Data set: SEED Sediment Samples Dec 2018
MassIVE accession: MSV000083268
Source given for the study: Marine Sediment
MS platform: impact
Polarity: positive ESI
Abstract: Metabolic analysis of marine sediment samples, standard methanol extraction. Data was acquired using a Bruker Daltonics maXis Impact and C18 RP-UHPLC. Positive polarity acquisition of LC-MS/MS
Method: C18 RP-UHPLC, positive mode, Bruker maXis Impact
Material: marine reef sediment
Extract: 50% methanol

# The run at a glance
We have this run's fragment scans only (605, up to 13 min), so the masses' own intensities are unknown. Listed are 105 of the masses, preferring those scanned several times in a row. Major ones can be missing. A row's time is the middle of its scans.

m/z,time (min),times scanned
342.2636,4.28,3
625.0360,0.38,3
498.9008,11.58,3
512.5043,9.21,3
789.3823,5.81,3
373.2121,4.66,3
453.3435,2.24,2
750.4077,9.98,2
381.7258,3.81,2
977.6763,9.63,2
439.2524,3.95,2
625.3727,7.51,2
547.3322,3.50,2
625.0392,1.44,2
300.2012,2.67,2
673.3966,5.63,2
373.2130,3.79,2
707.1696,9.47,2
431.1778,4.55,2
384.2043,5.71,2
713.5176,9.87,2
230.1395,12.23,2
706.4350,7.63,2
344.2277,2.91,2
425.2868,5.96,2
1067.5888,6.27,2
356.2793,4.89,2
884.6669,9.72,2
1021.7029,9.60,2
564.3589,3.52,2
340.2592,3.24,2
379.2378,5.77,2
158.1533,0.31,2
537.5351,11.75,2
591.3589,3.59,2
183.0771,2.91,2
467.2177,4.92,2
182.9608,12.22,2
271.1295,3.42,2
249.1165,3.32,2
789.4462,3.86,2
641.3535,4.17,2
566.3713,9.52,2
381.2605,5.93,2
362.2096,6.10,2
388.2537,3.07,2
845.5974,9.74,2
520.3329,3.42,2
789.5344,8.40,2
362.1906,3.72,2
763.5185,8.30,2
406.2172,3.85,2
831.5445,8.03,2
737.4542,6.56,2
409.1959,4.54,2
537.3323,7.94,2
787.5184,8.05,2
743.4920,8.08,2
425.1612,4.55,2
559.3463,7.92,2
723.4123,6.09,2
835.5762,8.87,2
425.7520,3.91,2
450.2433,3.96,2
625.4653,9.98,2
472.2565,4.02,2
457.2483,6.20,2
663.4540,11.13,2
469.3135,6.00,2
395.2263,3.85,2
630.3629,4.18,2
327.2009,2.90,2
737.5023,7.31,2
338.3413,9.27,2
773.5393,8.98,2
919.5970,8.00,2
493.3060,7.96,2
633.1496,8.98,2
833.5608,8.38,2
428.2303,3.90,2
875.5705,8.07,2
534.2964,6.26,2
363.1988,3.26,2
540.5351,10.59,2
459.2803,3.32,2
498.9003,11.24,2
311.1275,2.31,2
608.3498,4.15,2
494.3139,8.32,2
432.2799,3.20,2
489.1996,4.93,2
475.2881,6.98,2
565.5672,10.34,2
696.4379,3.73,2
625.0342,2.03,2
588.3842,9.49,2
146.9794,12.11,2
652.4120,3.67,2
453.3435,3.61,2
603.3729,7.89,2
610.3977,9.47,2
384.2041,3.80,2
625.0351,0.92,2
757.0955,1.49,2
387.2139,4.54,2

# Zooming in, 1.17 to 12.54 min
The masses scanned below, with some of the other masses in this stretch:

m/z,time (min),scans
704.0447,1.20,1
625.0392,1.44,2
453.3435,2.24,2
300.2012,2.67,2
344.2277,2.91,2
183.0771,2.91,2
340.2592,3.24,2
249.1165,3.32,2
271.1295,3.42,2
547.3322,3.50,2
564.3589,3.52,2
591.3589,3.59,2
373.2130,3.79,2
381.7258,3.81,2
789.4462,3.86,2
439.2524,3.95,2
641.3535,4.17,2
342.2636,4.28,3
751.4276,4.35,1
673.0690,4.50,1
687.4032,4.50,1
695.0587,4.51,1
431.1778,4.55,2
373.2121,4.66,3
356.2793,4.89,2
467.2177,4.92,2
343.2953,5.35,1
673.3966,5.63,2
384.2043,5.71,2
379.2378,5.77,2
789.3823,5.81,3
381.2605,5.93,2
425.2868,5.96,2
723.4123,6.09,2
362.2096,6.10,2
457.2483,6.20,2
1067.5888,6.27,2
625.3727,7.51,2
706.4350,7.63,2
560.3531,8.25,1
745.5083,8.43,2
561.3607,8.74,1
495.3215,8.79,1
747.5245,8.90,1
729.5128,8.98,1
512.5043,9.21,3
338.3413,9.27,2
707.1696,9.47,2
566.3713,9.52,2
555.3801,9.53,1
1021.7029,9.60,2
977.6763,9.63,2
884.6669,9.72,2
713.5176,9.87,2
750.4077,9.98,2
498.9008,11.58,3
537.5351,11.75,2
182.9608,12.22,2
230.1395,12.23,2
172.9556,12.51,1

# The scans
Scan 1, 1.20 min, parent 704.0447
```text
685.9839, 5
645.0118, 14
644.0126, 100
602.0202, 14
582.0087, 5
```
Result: No confident match or formula.

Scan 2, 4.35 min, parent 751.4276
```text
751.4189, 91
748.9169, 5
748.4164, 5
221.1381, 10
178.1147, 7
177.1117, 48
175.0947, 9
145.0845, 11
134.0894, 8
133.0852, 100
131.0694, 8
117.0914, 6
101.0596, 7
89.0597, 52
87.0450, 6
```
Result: Low-mass fragments fit 133.0852 C6H13O3+, 131.0694 C6H11O3+, 101.0596 C5H9O2+, 89.0597 C4H9O2+. Possible markers: 133.0852 (polyethylene glycol unit), 89.0597 (polyethylene glycol unit).

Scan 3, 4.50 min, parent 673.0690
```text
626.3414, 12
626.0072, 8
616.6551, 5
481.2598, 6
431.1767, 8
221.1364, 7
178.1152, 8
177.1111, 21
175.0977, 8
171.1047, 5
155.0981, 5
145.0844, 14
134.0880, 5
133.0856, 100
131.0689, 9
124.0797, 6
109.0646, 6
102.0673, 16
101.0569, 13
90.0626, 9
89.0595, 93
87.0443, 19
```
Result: Low-mass fragments fit 133.0856 C6H13O3+, 109.0646 C7H9O+, 89.0595 C4H9O2+, 87.0443 C4H7O2+. Possible markers: 133.0856 (polyethylene glycol unit), 89.0595 (polyethylene glycol unit).

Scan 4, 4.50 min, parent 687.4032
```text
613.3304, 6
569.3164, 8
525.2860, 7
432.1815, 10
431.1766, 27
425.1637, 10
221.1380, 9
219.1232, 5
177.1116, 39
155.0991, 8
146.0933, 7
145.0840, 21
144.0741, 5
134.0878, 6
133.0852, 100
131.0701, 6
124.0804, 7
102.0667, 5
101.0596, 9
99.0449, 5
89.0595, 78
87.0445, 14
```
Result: Low-mass fragments fit 133.0852 C6H13O3+, 131.0701 C6H11O3+, 101.0596 C5H9O2+, 89.0595 C4H9O2+. Possible markers: 133.0852 (polyethylene glycol unit), 89.0595 (polyethylene glycol unit).

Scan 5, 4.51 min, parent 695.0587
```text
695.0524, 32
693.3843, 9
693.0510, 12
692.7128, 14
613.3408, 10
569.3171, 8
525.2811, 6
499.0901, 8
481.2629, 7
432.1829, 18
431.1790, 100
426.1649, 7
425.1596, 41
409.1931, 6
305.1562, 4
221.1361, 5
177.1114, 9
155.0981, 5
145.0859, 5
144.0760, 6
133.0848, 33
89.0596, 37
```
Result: Low-mass fragments fit 145.0859 C7H13O3+, 144.0760 C5H10N3O2+, 89.0596 C4H9O2+. Possible markers: 89.0596 (polyethylene glycol unit).

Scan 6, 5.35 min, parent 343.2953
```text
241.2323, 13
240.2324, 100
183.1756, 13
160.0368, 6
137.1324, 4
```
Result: The ion is C19H39N2O3+.

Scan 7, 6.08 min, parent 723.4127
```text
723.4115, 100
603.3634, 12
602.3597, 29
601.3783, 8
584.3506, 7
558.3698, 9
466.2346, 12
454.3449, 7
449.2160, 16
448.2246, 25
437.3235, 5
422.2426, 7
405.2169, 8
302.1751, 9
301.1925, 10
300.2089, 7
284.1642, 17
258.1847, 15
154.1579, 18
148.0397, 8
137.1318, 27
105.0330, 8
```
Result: Likely formula C43H54N4O6 ([M+H]+, ion C43H55N4O6+). Confidence 0.80.
Peak formulas, by exact mass:
105.0330 = C7H5O+
137.1318 = C10H17+
148.0397 = C8H6NO2+
154.1579 = C10H20N+
258.1847 = C17H24NO+
284.1642 = C18H22NO2+
405.2169 = C25H29N2O3+
422.2426 = C25H32N3O3+
437.3235 = C26H45O5+
448.2246 = C31H30NO2+
449.2160 = C25H29N4O4+
454.3449 = C33H44N+
558.3698 = C40H48NO+
584.3506 = C41H46NO2+
601.3783 = C41H49N2O2+
602.3597 = C41H48NO3+
723.4115 = precursor

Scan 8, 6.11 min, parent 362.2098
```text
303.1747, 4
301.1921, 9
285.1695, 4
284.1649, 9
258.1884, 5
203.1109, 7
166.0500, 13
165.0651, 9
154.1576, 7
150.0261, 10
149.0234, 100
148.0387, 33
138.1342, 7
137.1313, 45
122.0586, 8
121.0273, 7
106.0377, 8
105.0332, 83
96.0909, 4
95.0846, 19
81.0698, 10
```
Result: Low-mass fragments fit 137.1313 C10H17+, 95.0846 C7H11+, 81.0698 C6H9+.

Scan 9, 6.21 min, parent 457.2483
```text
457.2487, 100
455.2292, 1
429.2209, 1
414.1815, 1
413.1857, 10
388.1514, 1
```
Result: Best ion formula, uncertain: C29H33N2O3+. Confidence 0.81. Class: Benzopyrans.
Peak formulas, by exact mass:
413.1857 = C26H25N2O3+ (C3H8 lost)
457.2487 = precursor

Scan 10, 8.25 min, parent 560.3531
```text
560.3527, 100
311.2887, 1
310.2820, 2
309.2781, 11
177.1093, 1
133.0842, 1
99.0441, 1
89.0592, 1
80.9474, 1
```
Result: Low-mass fragments fit 99.0441 C5H7O2+, 89.0592 C4H9O2+.

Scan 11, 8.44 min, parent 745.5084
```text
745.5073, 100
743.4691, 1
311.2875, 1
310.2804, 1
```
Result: The ion is C38H74NaO12+. This ion alone may not settle the call.

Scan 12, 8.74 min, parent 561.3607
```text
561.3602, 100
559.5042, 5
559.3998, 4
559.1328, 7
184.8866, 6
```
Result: Best ion formula, uncertain: C25H49N6O8+.

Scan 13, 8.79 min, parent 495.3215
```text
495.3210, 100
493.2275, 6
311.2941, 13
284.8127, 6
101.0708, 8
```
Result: Best ion formula, uncertain: C30H43N2O4+.

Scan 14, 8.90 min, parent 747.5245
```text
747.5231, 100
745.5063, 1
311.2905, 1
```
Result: Best ion formula, uncertain: C38H76NaO12+. A better scan would help confirm this.

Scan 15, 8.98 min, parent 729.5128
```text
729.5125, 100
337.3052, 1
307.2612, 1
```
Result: Best ion formula, uncertain: C38H74NaO11+. This ion alone may not settle the call. Confidence 0.66.
Peak formulas, by exact mass:
307.2612 = C20H35O2+
337.3052 = C20H42NaO2+
729.5125 = precursor

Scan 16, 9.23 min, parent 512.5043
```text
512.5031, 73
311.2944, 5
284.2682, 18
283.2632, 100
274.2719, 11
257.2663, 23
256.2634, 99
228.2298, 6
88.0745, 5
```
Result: The ion is C32H66NO3+.

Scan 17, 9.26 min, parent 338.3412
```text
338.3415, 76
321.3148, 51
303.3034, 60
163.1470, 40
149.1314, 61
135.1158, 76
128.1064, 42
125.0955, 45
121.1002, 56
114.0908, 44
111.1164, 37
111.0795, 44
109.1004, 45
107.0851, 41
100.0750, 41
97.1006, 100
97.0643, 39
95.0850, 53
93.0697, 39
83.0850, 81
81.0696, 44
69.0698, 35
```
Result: Likely formula C22H43NO ([M+H]+, ion C22H44NO+). Confidence 0.97. Class: Fatty Acyls.
Peak formulas, by exact mass:
69.0698 = C5H9+
81.0696 = C6H9+
83.0850 = C6H11+
93.0697 = C7H9+
95.0850 = C7H11+
97.0643 = C6H9O+
97.1006 = C7H13+
100.0750 = C5H10NO+
107.0851 = C8H11+
109.1004 = C8H13+
111.0795 = C7H11O+
111.1164 = C8H15+
114.0908 = C6H12NO+
121.1002 = C9H13+
125.0955 = C8H13O+
128.1064 = C7H14NO+
135.1158 = C10H15+
149.1314 = C11H17+
163.1470 = C12H19+
303.3034 = C22H39+ (H2O + NH3 lost)
321.3148 = C22H41O+ (NH3 lost)
338.3415 = precursor

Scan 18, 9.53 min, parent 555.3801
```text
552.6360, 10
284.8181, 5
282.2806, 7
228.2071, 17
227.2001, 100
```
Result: Formula candidates: C31H56O6P+ 0.18; C33H51N2O5+ 0.11.

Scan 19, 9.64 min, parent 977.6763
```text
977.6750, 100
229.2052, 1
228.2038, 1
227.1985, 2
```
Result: Best ion formula, uncertain: C50H98NaO16+.

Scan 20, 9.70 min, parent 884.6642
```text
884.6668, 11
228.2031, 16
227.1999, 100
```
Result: Likely CCCCCCCCCCCC(=O)OCCOCCOCCOCCOCCOCCOCCOCCOCCOCCOCCOC(=O)CCCCCCCCCCC or a close isomer (C46H90O14, [M+NH4]+). Confidence 0.79. Class: Glycerolipids.
Peak formulas, by exact mass:
227.1999 = C14H27O2+
884.6668 = precursor

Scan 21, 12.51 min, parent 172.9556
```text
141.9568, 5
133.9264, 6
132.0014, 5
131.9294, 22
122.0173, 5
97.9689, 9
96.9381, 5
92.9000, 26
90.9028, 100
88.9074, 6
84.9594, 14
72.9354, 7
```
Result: Reads as inorganic or metal-containing ion. Confidence 0.80.

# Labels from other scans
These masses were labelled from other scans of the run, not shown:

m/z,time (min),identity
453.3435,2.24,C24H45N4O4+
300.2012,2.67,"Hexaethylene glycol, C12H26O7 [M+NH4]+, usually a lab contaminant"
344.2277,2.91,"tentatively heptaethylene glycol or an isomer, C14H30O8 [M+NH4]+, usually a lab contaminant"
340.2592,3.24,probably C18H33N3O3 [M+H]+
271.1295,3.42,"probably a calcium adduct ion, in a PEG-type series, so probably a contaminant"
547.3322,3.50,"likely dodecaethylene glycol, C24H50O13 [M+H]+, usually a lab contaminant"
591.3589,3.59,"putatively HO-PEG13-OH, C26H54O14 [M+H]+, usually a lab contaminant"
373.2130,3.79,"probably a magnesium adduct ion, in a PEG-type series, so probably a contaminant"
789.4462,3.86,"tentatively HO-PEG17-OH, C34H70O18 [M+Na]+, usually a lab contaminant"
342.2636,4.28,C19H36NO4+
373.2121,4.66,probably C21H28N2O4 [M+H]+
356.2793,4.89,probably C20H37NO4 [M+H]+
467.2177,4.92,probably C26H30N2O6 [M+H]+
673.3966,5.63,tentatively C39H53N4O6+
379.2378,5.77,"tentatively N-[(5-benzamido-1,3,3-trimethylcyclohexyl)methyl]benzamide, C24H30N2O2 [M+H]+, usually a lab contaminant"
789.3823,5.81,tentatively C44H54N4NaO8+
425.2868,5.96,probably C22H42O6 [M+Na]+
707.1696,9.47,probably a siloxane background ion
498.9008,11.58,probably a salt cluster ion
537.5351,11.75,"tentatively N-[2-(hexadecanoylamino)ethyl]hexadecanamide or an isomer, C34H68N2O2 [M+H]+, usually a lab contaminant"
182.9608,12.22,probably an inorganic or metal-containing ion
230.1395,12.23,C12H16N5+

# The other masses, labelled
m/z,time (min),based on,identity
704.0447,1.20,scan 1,unknown
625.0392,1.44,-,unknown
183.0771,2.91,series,"likely a PEG-type polymer or detergent, one of a series 44.026 Da apart in neutral mass"
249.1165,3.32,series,"likely a PEG-type polymer or detergent, one of a series 44.026 Da apart in neutral mass"
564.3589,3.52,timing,"probably [M+NH4]+ of the molecule that gives 547.3322 (likely dodecaethylene glycol), usually a lab contaminant"
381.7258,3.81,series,"likely a PEG-type polymer or detergent, one of a series 44.026 Da apart in neutral mass"
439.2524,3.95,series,"likely a PEG-type polymer or detergent, one of a series 44.026 Da apart in neutral mass"
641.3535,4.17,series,"likely a PEG-type polymer or detergent, one of a series 44.026 Da apart in neutral mass"
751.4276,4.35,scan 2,unknown
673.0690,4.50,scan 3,unknown
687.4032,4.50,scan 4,unknown
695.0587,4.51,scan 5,unknown
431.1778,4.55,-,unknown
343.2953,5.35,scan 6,probably C19H39N2O3+
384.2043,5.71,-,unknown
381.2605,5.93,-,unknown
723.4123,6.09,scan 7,probably C43H54N4O6 [M+H]+
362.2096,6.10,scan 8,unknown
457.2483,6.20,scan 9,tentatively C29H33N2O3+
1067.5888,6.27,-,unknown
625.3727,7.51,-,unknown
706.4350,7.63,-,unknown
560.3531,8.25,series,"likely a PEG-type polymer or detergent, one of a series 44.026 Da apart in neutral mass"
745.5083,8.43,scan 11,"probably C38H74NaO12+, in a PEG-type series, so probably a contaminant"
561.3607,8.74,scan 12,tentatively C25H49N6O8+
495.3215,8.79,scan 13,tentatively C30H43N2O4+
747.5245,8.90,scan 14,tentatively C38H76NaO12+
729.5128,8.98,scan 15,"tentatively C38H74NaO11+, in a PEG-type series, so probably a contaminant"
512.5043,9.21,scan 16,probably C32H66NO3+
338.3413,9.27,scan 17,probably C22H43NO [M+H]+
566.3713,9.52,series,"likely a PEG-type polymer or detergent, one of a series 44.026 Da apart in neutral mass"
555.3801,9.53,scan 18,unknown
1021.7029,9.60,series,"likely a PEG-type polymer or detergent, one of a series 44.026 Da apart in neutral mass"
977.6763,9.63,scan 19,"tentatively C50H98NaO16+, in a PEG-type series, so probably a contaminant"
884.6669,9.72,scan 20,"likely CCCCCCCCCCCC(=O)OCCOCCOCCOCCOCCOCCOCCOCCOCCOCCOCCOC(=O)CCCCCCCCCCC or an isomer, C46H90O14 [M+NH4]+, usually a lab contaminant"
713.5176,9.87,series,"likely a PEG-type polymer or detergent, one of a series 44.026 Da apart in neutral mass"
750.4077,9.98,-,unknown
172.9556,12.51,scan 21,probably an inorganic or metal-containing ion

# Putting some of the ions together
- At 3.50 min, 2 masses probably come from one molecule, likely dodecaethylene glycol (C24H50O13), usually a lab contaminant: 547.3322 [M+H]+ and 564.3589 [M+NH4]+.